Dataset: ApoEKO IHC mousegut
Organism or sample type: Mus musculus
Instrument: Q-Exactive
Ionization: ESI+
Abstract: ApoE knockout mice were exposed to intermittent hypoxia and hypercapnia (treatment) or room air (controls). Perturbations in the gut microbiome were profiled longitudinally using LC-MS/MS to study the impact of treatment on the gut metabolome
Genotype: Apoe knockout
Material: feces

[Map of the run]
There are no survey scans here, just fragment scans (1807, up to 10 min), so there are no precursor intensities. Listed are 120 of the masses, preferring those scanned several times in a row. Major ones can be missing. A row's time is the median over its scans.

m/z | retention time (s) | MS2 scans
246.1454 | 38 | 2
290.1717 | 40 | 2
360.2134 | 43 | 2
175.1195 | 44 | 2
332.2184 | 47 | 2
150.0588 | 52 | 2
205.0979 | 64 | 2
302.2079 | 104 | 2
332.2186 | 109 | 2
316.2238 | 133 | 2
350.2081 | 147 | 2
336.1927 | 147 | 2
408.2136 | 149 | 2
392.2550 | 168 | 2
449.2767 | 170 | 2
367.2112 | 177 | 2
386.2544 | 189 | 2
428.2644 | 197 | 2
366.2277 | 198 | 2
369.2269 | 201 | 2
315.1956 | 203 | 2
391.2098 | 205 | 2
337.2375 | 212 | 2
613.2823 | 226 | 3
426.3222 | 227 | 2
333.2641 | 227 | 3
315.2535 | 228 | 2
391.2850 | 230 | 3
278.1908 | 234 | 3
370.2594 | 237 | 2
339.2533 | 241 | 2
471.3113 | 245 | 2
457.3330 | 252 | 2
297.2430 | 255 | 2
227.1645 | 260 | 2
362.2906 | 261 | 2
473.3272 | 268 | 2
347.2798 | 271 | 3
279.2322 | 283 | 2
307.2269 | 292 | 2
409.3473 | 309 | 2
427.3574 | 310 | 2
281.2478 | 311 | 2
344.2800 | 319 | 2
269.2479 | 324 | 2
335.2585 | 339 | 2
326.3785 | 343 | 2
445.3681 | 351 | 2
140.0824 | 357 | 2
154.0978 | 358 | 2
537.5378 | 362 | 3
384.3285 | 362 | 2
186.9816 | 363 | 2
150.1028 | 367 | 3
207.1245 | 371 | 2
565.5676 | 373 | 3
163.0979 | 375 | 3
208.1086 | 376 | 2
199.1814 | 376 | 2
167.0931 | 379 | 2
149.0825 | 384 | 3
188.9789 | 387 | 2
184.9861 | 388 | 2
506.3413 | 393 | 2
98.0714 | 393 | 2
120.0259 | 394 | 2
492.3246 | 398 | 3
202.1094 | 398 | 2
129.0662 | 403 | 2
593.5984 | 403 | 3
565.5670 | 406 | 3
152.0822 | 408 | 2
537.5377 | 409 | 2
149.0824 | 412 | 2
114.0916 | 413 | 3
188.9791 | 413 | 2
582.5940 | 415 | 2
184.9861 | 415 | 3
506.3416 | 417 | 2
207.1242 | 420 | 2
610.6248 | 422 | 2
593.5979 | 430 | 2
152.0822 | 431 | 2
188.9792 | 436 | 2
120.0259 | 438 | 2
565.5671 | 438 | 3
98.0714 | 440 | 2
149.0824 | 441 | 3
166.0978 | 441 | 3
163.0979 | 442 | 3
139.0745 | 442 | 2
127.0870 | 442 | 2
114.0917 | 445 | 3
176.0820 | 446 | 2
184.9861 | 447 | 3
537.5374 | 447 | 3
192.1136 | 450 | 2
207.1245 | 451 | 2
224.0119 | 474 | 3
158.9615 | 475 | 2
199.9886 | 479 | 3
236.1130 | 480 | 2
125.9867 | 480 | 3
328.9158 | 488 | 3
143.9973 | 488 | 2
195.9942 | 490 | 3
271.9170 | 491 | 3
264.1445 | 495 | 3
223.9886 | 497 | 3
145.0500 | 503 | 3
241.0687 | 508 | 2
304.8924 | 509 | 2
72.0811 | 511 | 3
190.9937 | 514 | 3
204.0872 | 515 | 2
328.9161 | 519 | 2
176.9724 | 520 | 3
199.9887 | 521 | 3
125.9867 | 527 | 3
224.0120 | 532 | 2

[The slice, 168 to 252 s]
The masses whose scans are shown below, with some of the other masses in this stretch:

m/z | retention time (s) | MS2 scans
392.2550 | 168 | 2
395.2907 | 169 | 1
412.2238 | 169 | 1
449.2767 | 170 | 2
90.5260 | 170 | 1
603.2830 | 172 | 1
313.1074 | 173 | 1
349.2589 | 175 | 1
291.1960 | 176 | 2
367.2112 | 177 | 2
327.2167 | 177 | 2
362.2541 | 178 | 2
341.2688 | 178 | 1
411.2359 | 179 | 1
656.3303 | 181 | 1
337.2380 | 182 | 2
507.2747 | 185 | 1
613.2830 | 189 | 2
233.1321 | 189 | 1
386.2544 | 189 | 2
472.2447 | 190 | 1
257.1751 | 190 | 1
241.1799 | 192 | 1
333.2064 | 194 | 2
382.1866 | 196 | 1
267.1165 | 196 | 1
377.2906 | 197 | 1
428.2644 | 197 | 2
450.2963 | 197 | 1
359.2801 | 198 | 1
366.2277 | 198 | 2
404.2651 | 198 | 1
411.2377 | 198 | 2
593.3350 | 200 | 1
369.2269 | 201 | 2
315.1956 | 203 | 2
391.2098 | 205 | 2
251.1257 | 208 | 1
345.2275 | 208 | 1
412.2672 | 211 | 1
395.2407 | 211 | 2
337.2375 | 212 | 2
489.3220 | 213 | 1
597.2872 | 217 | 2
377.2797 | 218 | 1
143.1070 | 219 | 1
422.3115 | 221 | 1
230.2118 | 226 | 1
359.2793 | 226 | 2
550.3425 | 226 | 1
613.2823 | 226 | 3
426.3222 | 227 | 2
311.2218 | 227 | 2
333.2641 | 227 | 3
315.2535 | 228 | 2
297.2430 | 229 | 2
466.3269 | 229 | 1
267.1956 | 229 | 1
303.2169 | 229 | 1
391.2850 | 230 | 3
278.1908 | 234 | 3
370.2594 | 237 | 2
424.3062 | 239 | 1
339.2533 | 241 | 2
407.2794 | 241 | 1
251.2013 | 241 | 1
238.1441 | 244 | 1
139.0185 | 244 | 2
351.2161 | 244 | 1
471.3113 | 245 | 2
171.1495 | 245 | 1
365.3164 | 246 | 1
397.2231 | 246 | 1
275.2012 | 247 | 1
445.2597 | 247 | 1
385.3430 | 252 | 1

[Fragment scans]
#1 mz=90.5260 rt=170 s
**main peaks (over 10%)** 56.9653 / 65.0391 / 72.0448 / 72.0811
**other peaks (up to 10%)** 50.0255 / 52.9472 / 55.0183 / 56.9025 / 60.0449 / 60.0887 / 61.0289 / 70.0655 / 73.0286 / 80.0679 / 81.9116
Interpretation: No formula scored well. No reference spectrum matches.

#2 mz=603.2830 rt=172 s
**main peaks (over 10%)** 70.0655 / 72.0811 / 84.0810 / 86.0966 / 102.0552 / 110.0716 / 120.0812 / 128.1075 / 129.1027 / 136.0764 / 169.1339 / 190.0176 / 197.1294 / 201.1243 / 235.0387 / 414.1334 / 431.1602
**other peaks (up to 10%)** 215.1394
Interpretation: Small ions: 169.1339 C9H17N2O+, 136.0764 C8H10NO+, 129.1027 C6H13N2O+, 128.1075 C7H14NO+, 120.0812 C8H10N+, 110.0716 C5H8N3+, 102.0552 C4H8NO2+, 86.0966 C5H12N+, 84.0810 C5H10N+, 72.0811 C4H10N+, 70.0655 C4H8N+. No formula scored well. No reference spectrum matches.

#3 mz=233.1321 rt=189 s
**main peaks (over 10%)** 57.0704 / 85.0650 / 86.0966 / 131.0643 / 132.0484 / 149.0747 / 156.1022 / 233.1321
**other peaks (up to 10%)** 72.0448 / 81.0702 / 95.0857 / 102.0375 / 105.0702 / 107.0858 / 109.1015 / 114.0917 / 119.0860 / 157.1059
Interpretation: Likely formula C10H20N2O2S ([M+H]+, ion C10H21N2O2S+). Class: Carboxylic acids and derivatives. A better scan would help confirm this.
Assigned peaks:
233.1321 = C10H21N2O2S+ (precursor)
156.1022 = C8H14NO2+ (loss of C2H7NS)
149.0747 = C5H13N2OS+ (loss of C5H8O)
132.0484 = C5H10NOS+
131.0643 = C5H11N2S+
119.0860 = C9H11+
114.0917 = C6H12NO+
109.1015 = C8H13+
107.0858 = C8H11+
105.0702 = C8H9+
102.0375 = C4H8NS+
95.0857 = C7H11+
86.0966 = C5H12N+
85.0650 = C5H9O+
81.0702 = C6H9+
72.0448 = C3H6NO+
57.0704 = C4H9+
Ranked candidates for C10H20N2O2S [M+H]+:
CCC(C)C(=O)NCCC(=O)NCCS (in silico), p=0.14
other, p=0.86

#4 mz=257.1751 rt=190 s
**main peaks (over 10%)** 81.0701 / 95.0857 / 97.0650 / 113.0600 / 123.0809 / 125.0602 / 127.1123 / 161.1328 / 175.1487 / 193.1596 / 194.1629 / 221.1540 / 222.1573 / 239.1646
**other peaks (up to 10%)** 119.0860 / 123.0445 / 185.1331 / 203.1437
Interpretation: The ion is C14H25O4+.
Assigned peaks:
239.1646 = C14H23O3+ (loss of H2O)
221.1540 = C14H21O2+ (loss of 2 H2O)
203.1437 = C14H19O+ (loss of 3 H2O)
193.1596 = C13H21O+ (loss of CH2O2 + H2O)
185.1331 = C14H17+
175.1487 = C13H19+
161.1328 = C12H17+
127.1123 = C8H15O+
125.0602 = C7H9O2+
123.0809 = C8H11O+
123.0445 = C7H7O2+
119.0860 = C9H11+
113.0600 = C6H9O2+
97.0650 = C6H9O+
95.0857 = C7H11+
81.0701 = C6H9+

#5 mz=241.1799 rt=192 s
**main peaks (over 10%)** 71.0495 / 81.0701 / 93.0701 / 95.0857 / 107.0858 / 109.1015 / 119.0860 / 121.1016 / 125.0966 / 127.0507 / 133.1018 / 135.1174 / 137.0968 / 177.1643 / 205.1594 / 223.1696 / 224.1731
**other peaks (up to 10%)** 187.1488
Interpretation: Likely formula C14H24O3 ([M+H]+, ion C14H25O3+).
Assigned peaks:
223.1696 = C14H23O2+ (loss of H2O)
205.1594 = C14H21O+ (loss of 2 H2O)
187.1488 = C14H19+ (loss of 3 H2O)
177.1643 = C13H21+ (loss of CH2O2 + H2O)
137.0968 = C9H13O+
135.1174 = C10H15+
125.0966 = C8H13O+
121.1016 = C9H13+
119.0860 = C9H11+
109.1015 = C8H13+
107.0858 = C8H11+
95.0857 = C7H11+
93.0701 = C7H9+
81.0701 = C6H9+
71.0495 = C4H7O+

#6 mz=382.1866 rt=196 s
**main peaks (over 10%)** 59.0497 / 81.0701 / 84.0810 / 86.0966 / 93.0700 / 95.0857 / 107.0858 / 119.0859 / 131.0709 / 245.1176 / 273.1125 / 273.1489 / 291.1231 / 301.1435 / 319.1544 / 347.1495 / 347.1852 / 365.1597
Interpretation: The ion is C19H28NO7+.
Assigned peaks:
365.1597 = C19H25O7+ (loss of NH3)
347.1495 = C19H23O6+ (loss of H2O + NH3)
319.1544 = C18H23O5+ (loss of CH5NO2)
301.1435 = C18H21O4+
291.1231 = C16H19O5+ (loss of C3H9NO2)
273.1489 = C17H21O3+
273.1125 = C16H17O4+
245.1176 = C15H17O3+
131.0709 = C6H11O3+
119.0859 = C9H11+
107.0858 = C8H11+
95.0857 = C7H11+
93.0700 = C7H9+
81.0701 = C6H9+
59.0497 = C3H7O+

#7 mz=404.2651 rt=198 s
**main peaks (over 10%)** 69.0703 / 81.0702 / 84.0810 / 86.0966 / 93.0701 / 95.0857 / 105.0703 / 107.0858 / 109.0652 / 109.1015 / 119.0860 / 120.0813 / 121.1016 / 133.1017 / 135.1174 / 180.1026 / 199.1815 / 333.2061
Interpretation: The ion is C20H38NO7+.
Assigned peaks:
333.2061 = C20H29O4+
180.1026 = C10H14NO2+
135.1174 = C10H15+
133.1017 = C10H13+
121.1016 = C9H13+
119.0860 = C9H11+
109.1015 = C8H13+
109.0652 = C7H9O+
107.0858 = C8H11+
105.0703 = C8H9+
95.0857 = C7H11+
93.0701 = C7H9+
81.0702 = C6H9+
69.0703 = C5H9+

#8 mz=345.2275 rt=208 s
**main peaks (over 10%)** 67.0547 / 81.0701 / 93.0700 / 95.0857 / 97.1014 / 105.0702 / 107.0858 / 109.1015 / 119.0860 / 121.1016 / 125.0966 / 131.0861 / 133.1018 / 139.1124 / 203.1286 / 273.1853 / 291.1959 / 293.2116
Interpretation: Likely formula C18H32O6 ([M+H]+, ion C18H33O6+).
Assigned peaks:
291.1959 = C18H27O3+ (loss of 3 H2O)
273.1853 = C18H25O2+
203.1286 = C10H19O4+
139.1124 = C9H15O+
133.1018 = C10H13+
131.0861 = C10H11+
125.0966 = C8H13O+
121.1016 = C9H13+
119.0860 = C9H11+
109.1015 = C8H13+
107.0858 = C8H11+
105.0702 = C8H9+
97.1014 = C7H13+
95.0857 = C7H11+
93.0700 = C7H9+
81.0701 = C6H9+
67.0547 = C5H7+
Ranked candidates for C18H32O6 [M+H]+:
delta14-9-PhytoF, CCC(O)C=CC(O)C1CC(O)C(CCCCCCCC(=O)O)O1, p=0.13
FA 18:2+4O, CCC(O)C1CC(O)C(C=CC(O)CCCCCCCC(=O)O)O1, p=0.08
delta10-13-PhytoF, CCC1OC(C(O)C=CC(O)CCCCCCCC(=O)O)CC1O, p=0.06
delta14-10-PhytoF, CCC(O)C=CC1OC(C(O)CCCCCCCC(=O)O)CC1O, p=0.04
other, p=0.69

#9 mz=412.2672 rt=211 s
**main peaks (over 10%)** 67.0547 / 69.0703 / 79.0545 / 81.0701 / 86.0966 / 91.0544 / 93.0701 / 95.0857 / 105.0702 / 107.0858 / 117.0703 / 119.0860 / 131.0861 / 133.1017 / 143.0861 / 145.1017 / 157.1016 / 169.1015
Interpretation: The ion is C20H39NNaO6+. This ion alone may not settle the call.
Assigned peaks:
169.1015 = C13H13+
157.1016 = C12H13+
145.1017 = C11H13+
143.0861 = C11H11+
133.1017 = C10H13+
131.0861 = C10H11+
119.0860 = C9H11+
117.0703 = C9H9+
107.0858 = C8H11+
105.0702 = C8H9+
95.0857 = C7H11+
93.0701 = C7H9+
91.0544 = C7H7+
86.0966 = C5H12N+
81.0701 = C6H9+
79.0545 = C6H7+
69.0703 = C5H9+
67.0547 = C5H7+

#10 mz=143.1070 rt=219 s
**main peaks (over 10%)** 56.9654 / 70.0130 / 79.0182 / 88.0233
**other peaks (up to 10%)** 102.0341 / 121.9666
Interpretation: Best ion formula, uncertain: C8H15O2+. The call may need more than this one scan. Much of the strong signal is not assigned to this ion.

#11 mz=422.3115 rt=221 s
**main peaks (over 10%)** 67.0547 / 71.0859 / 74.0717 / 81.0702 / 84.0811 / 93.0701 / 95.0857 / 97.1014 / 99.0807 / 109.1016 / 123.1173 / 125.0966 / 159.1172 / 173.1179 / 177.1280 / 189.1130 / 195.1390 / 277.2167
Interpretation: The ion is C21H44NO7+. Class: Fatty Acyls.
Assigned peaks:
277.2167 = C18H29O2+
195.1390 = C12H19O2+
189.1130 = C9H17O4+
177.1280 = C12H17O+
173.1179 = C9H17O3+
159.1172 = C12H15+
125.0966 = C8H13O+
123.1173 = C9H15+
109.1016 = C8H13+
99.0807 = C6H11O+
97.1014 = C7H13+
95.0857 = C7H11+
93.0701 = C7H9+
81.0702 = C6H9+
71.0859 = C5H11+
67.0547 = C5H7+

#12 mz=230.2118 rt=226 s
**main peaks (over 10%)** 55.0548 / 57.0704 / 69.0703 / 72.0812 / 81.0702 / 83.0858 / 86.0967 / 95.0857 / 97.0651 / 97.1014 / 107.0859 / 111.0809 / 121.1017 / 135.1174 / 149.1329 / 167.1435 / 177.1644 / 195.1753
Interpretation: The ion is C13H28NO2+. Class: Fatty Acyls.
Assigned peaks:
195.1753 = C13H23O+ (loss of H2O + NH3)
177.1644 = C13H21+ (loss of 2 H2O + NH3)
167.1435 = C11H19O+
149.1329 = C11H17+
135.1174 = C10H15+
121.1017 = C9H13+
111.0809 = C7H11O+
107.0859 = C8H11+
97.1014 = C7H13+
97.0651 = C6H9O+
95.0857 = C7H11+
86.0967 = C5H12N+
83.0858 = C6H11+
81.0702 = C6H9+
72.0812 = C4H10N+
69.0703 = C5H9+
57.0704 = C4H9+
55.0548 = C4H7+

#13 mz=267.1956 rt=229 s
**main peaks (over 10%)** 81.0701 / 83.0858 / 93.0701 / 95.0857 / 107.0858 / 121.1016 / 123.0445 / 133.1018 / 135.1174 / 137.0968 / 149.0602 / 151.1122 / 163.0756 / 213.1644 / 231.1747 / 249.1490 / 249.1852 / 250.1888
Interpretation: The ion is C16H27O3+.
Assigned peaks:
249.1852 = C16H25O2+ (loss of H2O)
231.1747 = C16H23O+ (loss of 2 H2O)
213.1644 = C16H21+ (loss of 3 H2O)
151.1122 = C10H15O+
137.0968 = C9H13O+
135.1174 = C10H15+
133.1018 = C10H13+
123.0445 = C7H7O2+
121.1016 = C9H13+
107.0858 = C8H11+
95.0857 = C7H11+
93.0701 = C7H9+
83.0858 = C6H11+
81.0701 = C6H9+

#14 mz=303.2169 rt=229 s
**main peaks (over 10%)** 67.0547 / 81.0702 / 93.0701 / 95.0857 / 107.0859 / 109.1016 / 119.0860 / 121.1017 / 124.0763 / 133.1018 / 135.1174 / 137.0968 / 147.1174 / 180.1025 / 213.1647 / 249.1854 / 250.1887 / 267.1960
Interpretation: Likely formula C16H30O5 ([M+H]+, ion C16H31O5+). Class: Fatty Acyls.
Assigned peaks:
267.1960 = C16H27O3+ (loss of 2 H2O)
249.1854 = C16H25O2+ (loss of 3 H2O)
213.1647 = C16H21+
147.1174 = C11H15+
137.0968 = C9H13O+
135.1174 = C10H15+
133.1018 = C10H13+
121.1017 = C9H13+
119.0860 = C9H11+
109.1016 = C8H13+
107.0859 = C8H11+
95.0857 = C7H11+
93.0701 = C7H9+
81.0702 = C6H9+
67.0547 = C5H7+

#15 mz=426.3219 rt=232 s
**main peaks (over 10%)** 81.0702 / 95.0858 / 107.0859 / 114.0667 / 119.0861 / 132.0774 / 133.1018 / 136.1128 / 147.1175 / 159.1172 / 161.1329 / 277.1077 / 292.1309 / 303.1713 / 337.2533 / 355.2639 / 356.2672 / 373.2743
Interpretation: The ion is C24H44NO5+. Class: Steroids and steroid derivatives.
Assigned peaks:
373.2743 = C24H37O3+ (loss of 2 H2O + NH3)
355.2639 = C24H35O2+
337.2533 = C24H33O+
161.1329 = C12H17+
159.1172 = C12H15+
147.1175 = C11H15+
133.1018 = C10H13+
119.0861 = C9H11+
107.0859 = C8H11+
95.0858 = C7H11+
81.0702 = C6H9+

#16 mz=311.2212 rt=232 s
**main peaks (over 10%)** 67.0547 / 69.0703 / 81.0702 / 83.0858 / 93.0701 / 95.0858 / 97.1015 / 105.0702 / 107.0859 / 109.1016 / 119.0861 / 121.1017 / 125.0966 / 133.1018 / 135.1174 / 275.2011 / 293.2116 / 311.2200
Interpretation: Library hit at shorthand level: FA 18:2;O3 | C18H32O5 | [M+H-H2O]+. (fatty acid).
Assigned peaks:
311.2200 = C18H31O4+ (precursor)
293.2116 = C18H29O3+ (loss of H2O)
275.2011 = C18H27O2+ (loss of 2 H2O)
135.1174 = C10H15+
133.1018 = C10H13+
125.0966 = C8H13O+
121.1017 = C9H13+
119.0861 = C9H11+
109.1016 = C8H13+
107.0859 = C8H11+
105.0702 = C8H9+
97.1015 = C7H13+
95.0858 = C7H11+
93.0701 = C7H9+
83.0858 = C6H11+
81.0702 = C6H9+
69.0703 = C5H9+
67.0547 = C5H7+

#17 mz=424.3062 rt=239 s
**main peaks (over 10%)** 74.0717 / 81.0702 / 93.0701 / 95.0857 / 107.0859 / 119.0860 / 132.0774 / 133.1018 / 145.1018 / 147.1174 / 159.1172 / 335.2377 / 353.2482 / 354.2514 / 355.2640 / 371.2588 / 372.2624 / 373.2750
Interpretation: Likely 3-Dehydrocholic acid, CC(CCC(=O)O)C1CCC2C3C(O)CC4CC(=O)CCC4(C)C3CC(O)C12C or a close isomer (C24H38O5, [M+NH4]+). Class: Steroids and steroid derivatives.
Assigned peaks:
371.2588 = C24H35O3+ (loss of 2 H2O + NH3)
353.2482 = C24H33O2+
335.2377 = C24H31O+
159.1172 = C12H15+
147.1174 = C11H15+
145.1018 = C11H13+
133.1018 = C10H13+
119.0860 = C9H11+
107.0859 = C8H11+
95.0857 = C7H11+
93.0701 = C7H9+
81.0702 = C6H9+
Ranked candidates for C24H38O5 [M+NH4]+:
3-Dehydrocholic acid, CC(CCC(=O)O)C1CCC2C3C(O)CC4CC(=O)CCC4(C)C3CC(O)C12C, p=0.35
CC(CCC(=O)O)C1CCC2C3CCC4CC(O)CC(=O)C4(C)C3CC(O)C12C, p=0.07
CC(CCC(=O)O)C1CCC2C3C(O)CC4CC(O)CCC4(C)C3C(=O)CC12C, p=0.07
CC(CCC(=O)O)C1CCC2C3C(=O)C(O)C4CC(O)CCC4(C)C3CCC12C, p=0.06
6beta,12alpha-Dihydroxy-3-oxo-5beta-cholan-24-oic Acid, CC(CCC(=O)O)C1CCC2C3CC(O)C4CC(=O)CCC4(C)C3CC(O)C12C, p=0.03
other, p=0.42

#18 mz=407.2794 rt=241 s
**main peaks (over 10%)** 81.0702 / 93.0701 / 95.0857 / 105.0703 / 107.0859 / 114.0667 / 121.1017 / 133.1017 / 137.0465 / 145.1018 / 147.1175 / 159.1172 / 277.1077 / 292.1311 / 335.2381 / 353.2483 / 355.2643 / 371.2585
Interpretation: Comes out with scan 17, and together they fit one molecule, C24H38O5, as [M+NH4]+ there and [M+H]+ here. Going by this scan only: Mass differences fit 2 H2O to 371.2585, 3 H2O to 353.2483. Small ions: 159.1172 C12H15+, 147.1175 C11H15+, 145.1018 C11H13+, 137.0465 C5H5N4O+, 133.1017 C10H13+, 121.1017 C9H13+, 114.0667 C4H8N3O+, 107.0859 C8H11+, 105.0703 C8H9+, 95.0857 C7H11+, 93.0701 C7H9+, 81.0702 C6H9+. No formula scored well. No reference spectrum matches.

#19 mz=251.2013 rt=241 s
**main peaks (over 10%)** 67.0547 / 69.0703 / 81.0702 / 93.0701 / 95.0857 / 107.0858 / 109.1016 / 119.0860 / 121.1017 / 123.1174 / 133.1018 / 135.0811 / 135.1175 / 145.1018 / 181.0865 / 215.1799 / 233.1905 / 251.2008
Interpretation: The ion is C16H27O2+. Class: Fatty Acyls.
Assigned peaks:
251.2008 = C16H27O2+ (precursor)
233.1905 = C16H25O+ (loss of H2O)
215.1799 = C16H23+ (loss of 2 H2O)
135.1175 = C10H15+
135.0811 = C9H11O+
133.1018 = C10H13+
123.1174 = C9H15+
121.1017 = C9H13+
119.0860 = C9H11+
109.1016 = C8H13+
107.0858 = C8H11+
95.0857 = C7H11+
93.0701 = C7H9+
81.0702 = C6H9+
69.0703 = C5H9+
67.0547 = C5H7+

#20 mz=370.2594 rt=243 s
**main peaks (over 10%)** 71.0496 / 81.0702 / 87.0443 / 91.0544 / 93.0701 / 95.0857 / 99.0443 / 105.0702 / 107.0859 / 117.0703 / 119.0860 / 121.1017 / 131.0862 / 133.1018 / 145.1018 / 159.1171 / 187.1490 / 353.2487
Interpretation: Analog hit: 7-hydroxy-1,4a-dimethyl-9-oxo-7-propan-2-yl-2,3,4,4b,5,6,10,10a-octahydrophenanthrene-1-carboxylic acid | CC(C)C1(O)C=C2C(=O)CC3C(C)(C(=O)O)CCCC3(C)C2CC1 | [M+NH4]+ | delta +18.0106 | +H2O. That gives C20H36NO5+. The formula is firmer than the structure.
Assigned peaks:
159.1171 = C12H15+
145.1018 = C11H13+
133.1018 = C10H13+
131.0862 = C10H11+
121.1017 = C9H13+
119.0860 = C9H11+
117.0703 = C9H9+
107.0859 = C8H11+
105.0702 = C8H9+
95.0857 = C7H11+
93.0701 = C7H9+
91.0544 = C7H7+
87.0443 = C4H7O2+
81.0702 = C6H9+
71.0496 = C4H7O+

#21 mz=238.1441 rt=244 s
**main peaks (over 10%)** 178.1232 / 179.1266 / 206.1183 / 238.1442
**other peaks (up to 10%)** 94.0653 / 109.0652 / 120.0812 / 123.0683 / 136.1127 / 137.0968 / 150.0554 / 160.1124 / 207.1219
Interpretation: Likely formula C13H19NO3 ([M+H]+, ion C13H20NO3+).
Assigned peaks:
238.1442 = C13H20NO3+ (precursor)
206.1183 = C12H16NO2+ (loss of CH4O)
178.1232 = C11H16NO+ (loss of C2H4O2)
150.0554 = C8H8NO2+ (loss of C5H12O)
136.1127 = C9H14N+
94.0653 = C6H8N+

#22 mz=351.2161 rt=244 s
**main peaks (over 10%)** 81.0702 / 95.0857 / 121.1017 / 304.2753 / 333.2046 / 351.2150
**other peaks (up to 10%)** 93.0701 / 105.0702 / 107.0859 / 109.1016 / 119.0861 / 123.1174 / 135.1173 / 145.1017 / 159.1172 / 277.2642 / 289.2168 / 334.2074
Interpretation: Small ions: 159.1172 C12H15+, 145.1017 C11H13+, 135.1173 C10H15+, 123.1174 C9H15+, 121.1017 C9H13+, 119.0861 C9H11+, 109.1016 C8H13+, 107.0859 C8H11+, 105.0702 C8H9+, 95.0857 C7H11+, 93.0701 C7H9+, 81.0702 C6H9+. No formula scored well. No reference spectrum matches.

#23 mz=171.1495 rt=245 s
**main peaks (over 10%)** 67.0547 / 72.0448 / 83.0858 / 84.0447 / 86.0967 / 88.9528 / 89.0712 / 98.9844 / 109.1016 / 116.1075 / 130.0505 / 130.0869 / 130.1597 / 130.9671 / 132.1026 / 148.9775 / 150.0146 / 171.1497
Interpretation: Likely formula C9H18N2O ([M+H]+, ion C9H19N2O+). A better scan would help confirm this.
Assigned peaks:
171.1497 = C9H19N2O+ (precursor)
116.1075 = C6H14NO+ (loss of C3H5N)
109.1016 = C8H13+ (loss of CH6N2O)
89.0712 = C3H9N2O+ (loss of C6H10)
86.0967 = C5H12N+ (loss of C4H7NO)
84.0447 = C4H6NO+ (loss of C5H13N)
83.0858 = C6H11+ (loss of C3H8N2O)
72.0448 = C3H6NO+ (loss of C6H13N)
67.0547 = C5H7+

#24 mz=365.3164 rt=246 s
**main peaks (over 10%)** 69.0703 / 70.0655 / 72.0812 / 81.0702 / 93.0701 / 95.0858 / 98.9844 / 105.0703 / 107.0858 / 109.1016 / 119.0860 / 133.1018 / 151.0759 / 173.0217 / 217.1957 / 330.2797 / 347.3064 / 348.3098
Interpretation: Tentatively the lipid FA 18:3;O amide of putrescine (C22H40N2O2, [M+H]+).
Assigned peaks:
347.3064 = C22H39N2O+ (loss of H2O)
330.2797 = C22H36NO+ (loss of H2O + NH3)
217.1957 = C16H25+
151.0759 = C9H11O2+
133.1018 = C10H13+
119.0860 = C9H11+
109.1016 = C8H13+
107.0858 = C8H11+
105.0703 = C8H9+
95.0858 = C7H11+
93.0701 = C7H9+
81.0702 = C6H9+
72.0812 = C4H10N+
70.0655 = C4H8N+
69.0703 = C5H9+

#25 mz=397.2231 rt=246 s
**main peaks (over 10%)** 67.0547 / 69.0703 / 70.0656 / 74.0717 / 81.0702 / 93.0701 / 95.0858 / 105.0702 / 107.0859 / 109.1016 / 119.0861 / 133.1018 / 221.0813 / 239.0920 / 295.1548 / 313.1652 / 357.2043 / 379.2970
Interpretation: Small ions: 133.1018 C10H13+, 119.0861 C9H11+, 109.1016 C8H13+, 107.0859 C8H11+, 105.0702 C8H9+, 95.0858 C7H11+, 93.0701 C7H9+, 81.0702 C6H9+, 74.0717 C2H8N3+, 70.0656 C4H8N+, 69.0703 C5H9+, 67.0547 C5H7+. No formula scored well. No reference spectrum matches.

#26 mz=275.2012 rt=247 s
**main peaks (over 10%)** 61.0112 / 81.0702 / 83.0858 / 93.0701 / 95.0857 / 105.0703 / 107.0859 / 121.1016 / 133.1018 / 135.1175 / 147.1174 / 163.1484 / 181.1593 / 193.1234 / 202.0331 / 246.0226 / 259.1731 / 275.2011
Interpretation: The ion is C18H27O2+.
Assigned peaks:
275.2011 = C18H27O2+ (precursor)
193.1234 = C12H17O2+ (loss of C6H10)
181.1593 = C12H21O+ (loss of C6H6O)
163.1484 = C12H19+
147.1174 = C11H15+
135.1175 = C10H15+
133.1018 = C10H13+
121.1016 = C9H13+
107.0859 = C8H11+
105.0703 = C8H9+
95.0857 = C7H11+
93.0701 = C7H9+
83.0858 = C6H11+
81.0702 = C6H9+

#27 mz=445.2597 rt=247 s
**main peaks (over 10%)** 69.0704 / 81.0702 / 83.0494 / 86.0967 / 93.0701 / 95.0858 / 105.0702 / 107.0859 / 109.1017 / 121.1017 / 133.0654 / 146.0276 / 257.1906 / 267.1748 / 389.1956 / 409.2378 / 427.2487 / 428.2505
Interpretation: Mass differences fit H2O to 427.2487. Small ions: 121.1017 C9H13+, 109.1017 C8H13+, 107.0859 C8H11+, 105.0702 C8H9+, 95.0858 C7H11+, 93.0701 C7H9+, 86.0967 C5H12N+, 83.0494 C5H7O+, 81.0702 C6H9+, 69.0704 C5H9+. No formula scored well. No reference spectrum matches.

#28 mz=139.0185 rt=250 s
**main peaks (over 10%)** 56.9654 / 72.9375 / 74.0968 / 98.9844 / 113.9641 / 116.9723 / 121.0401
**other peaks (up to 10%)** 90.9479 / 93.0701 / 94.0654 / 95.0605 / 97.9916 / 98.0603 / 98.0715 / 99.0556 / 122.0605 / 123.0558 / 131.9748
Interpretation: Likely inorganic or metal-containing ion. A better scan would help confirm this.

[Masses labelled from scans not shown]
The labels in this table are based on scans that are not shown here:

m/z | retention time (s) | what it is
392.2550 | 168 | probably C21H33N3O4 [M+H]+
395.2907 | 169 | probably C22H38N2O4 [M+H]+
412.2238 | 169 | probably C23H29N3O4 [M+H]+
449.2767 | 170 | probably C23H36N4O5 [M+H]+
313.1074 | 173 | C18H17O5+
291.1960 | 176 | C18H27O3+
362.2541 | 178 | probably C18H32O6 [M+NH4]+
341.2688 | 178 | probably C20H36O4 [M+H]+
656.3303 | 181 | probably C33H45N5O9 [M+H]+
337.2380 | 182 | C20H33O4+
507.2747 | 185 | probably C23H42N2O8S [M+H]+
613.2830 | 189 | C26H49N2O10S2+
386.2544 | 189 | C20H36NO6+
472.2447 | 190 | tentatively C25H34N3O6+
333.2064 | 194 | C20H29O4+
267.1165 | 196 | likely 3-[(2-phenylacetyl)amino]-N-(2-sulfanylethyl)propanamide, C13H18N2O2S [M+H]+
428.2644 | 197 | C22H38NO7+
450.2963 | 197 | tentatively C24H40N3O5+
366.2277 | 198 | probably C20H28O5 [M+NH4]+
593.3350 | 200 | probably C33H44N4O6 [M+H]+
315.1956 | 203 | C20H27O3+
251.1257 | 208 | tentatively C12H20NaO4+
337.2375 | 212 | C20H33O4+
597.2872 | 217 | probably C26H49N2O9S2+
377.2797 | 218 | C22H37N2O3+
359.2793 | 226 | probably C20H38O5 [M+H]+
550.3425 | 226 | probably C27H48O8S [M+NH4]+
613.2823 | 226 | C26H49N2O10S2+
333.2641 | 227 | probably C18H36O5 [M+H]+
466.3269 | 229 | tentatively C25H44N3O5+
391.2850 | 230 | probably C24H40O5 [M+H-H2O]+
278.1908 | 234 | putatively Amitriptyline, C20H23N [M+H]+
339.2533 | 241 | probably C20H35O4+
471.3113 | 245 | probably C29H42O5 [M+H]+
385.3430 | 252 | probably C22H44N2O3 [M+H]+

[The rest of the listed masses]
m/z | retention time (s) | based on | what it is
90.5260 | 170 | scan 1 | unknown
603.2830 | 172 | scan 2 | unknown
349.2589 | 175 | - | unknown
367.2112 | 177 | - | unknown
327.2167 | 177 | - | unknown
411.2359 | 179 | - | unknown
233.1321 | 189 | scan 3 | probably C10H20N2O2S [M+H]+
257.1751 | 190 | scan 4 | C14H25O4+
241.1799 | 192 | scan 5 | probably C14H24O3 [M+H]+
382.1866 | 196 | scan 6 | C19H28NO7+
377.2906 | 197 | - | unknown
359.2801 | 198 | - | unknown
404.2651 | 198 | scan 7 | C20H38NO7+
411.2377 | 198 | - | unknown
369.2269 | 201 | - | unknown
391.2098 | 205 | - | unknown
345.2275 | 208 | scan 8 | probably C18H32O6 [M+H]+
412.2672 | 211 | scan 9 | probably C20H39NNaO6+
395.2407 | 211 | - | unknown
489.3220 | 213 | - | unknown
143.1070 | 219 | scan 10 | tentatively C8H15O2+ (the spectrum may be mixed)
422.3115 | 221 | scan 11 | C21H44NO7+
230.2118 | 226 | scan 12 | C13H28NO2+
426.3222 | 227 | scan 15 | C24H44NO5+
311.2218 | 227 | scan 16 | putatively FA 18:2;O3, C18H32O5 [M+H-H2O]+
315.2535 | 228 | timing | probably [M+H-H2O]+ of the molecule that gives 333.2641 (C18H36O5)
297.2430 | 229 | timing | probably [M+H-2H2O]+ of the molecule that gives 333.2641 (C18H36O5)
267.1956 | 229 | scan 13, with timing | probably [M+H-2H2O]+ of the molecule that gives 303.2169 (C16H30O5)
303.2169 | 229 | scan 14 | probably C16H30O5 [M+H]+
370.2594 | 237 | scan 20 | C20H36NO5+
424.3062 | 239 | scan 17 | likely 3-Dehydrocholic acid or an isomer, C24H38O5 [M+NH4]+
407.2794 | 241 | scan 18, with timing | probably [M+H]+ of the molecule that gives 424.3062 (likely 3-Dehydrocholic acid or an isomer)
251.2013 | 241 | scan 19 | C16H27O2+
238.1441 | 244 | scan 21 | probably C13H19NO3 [M+H]+
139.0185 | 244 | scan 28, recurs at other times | probably an inorganic or metal-containing ion (perhaps background, or a peak's tail)
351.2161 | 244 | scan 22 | unknown
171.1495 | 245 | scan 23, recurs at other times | probably C9H18N2O [M+H]+ (perhaps background, or a peak's tail)
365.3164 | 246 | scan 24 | tentatively FA 18:3;O amide of putrescine, C22H40N2O2 [M+H]+
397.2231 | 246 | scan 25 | unknown
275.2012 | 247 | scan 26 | C18H27O2+
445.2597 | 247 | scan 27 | unknown

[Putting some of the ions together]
- At 227 s, 3 masses probably come from one molecule, C18H36O5: 333.2641 [M+H]+, 315.2535 [M+H-H2O]+ and 297.2430 [M+H-2H2O]+.
- At 229 s, 2 masses probably come from one molecule, C16H30O5: 303.2169 [M+H]+ and 267.1956 [M+H-2H2O]+.
- At 239 s, 2 masses probably come from one molecule, likely 3-Dehydrocholic acid or an isomer (C24H38O5): 424.3062 [M+NH4]+ and 407.2794 [M+H]+.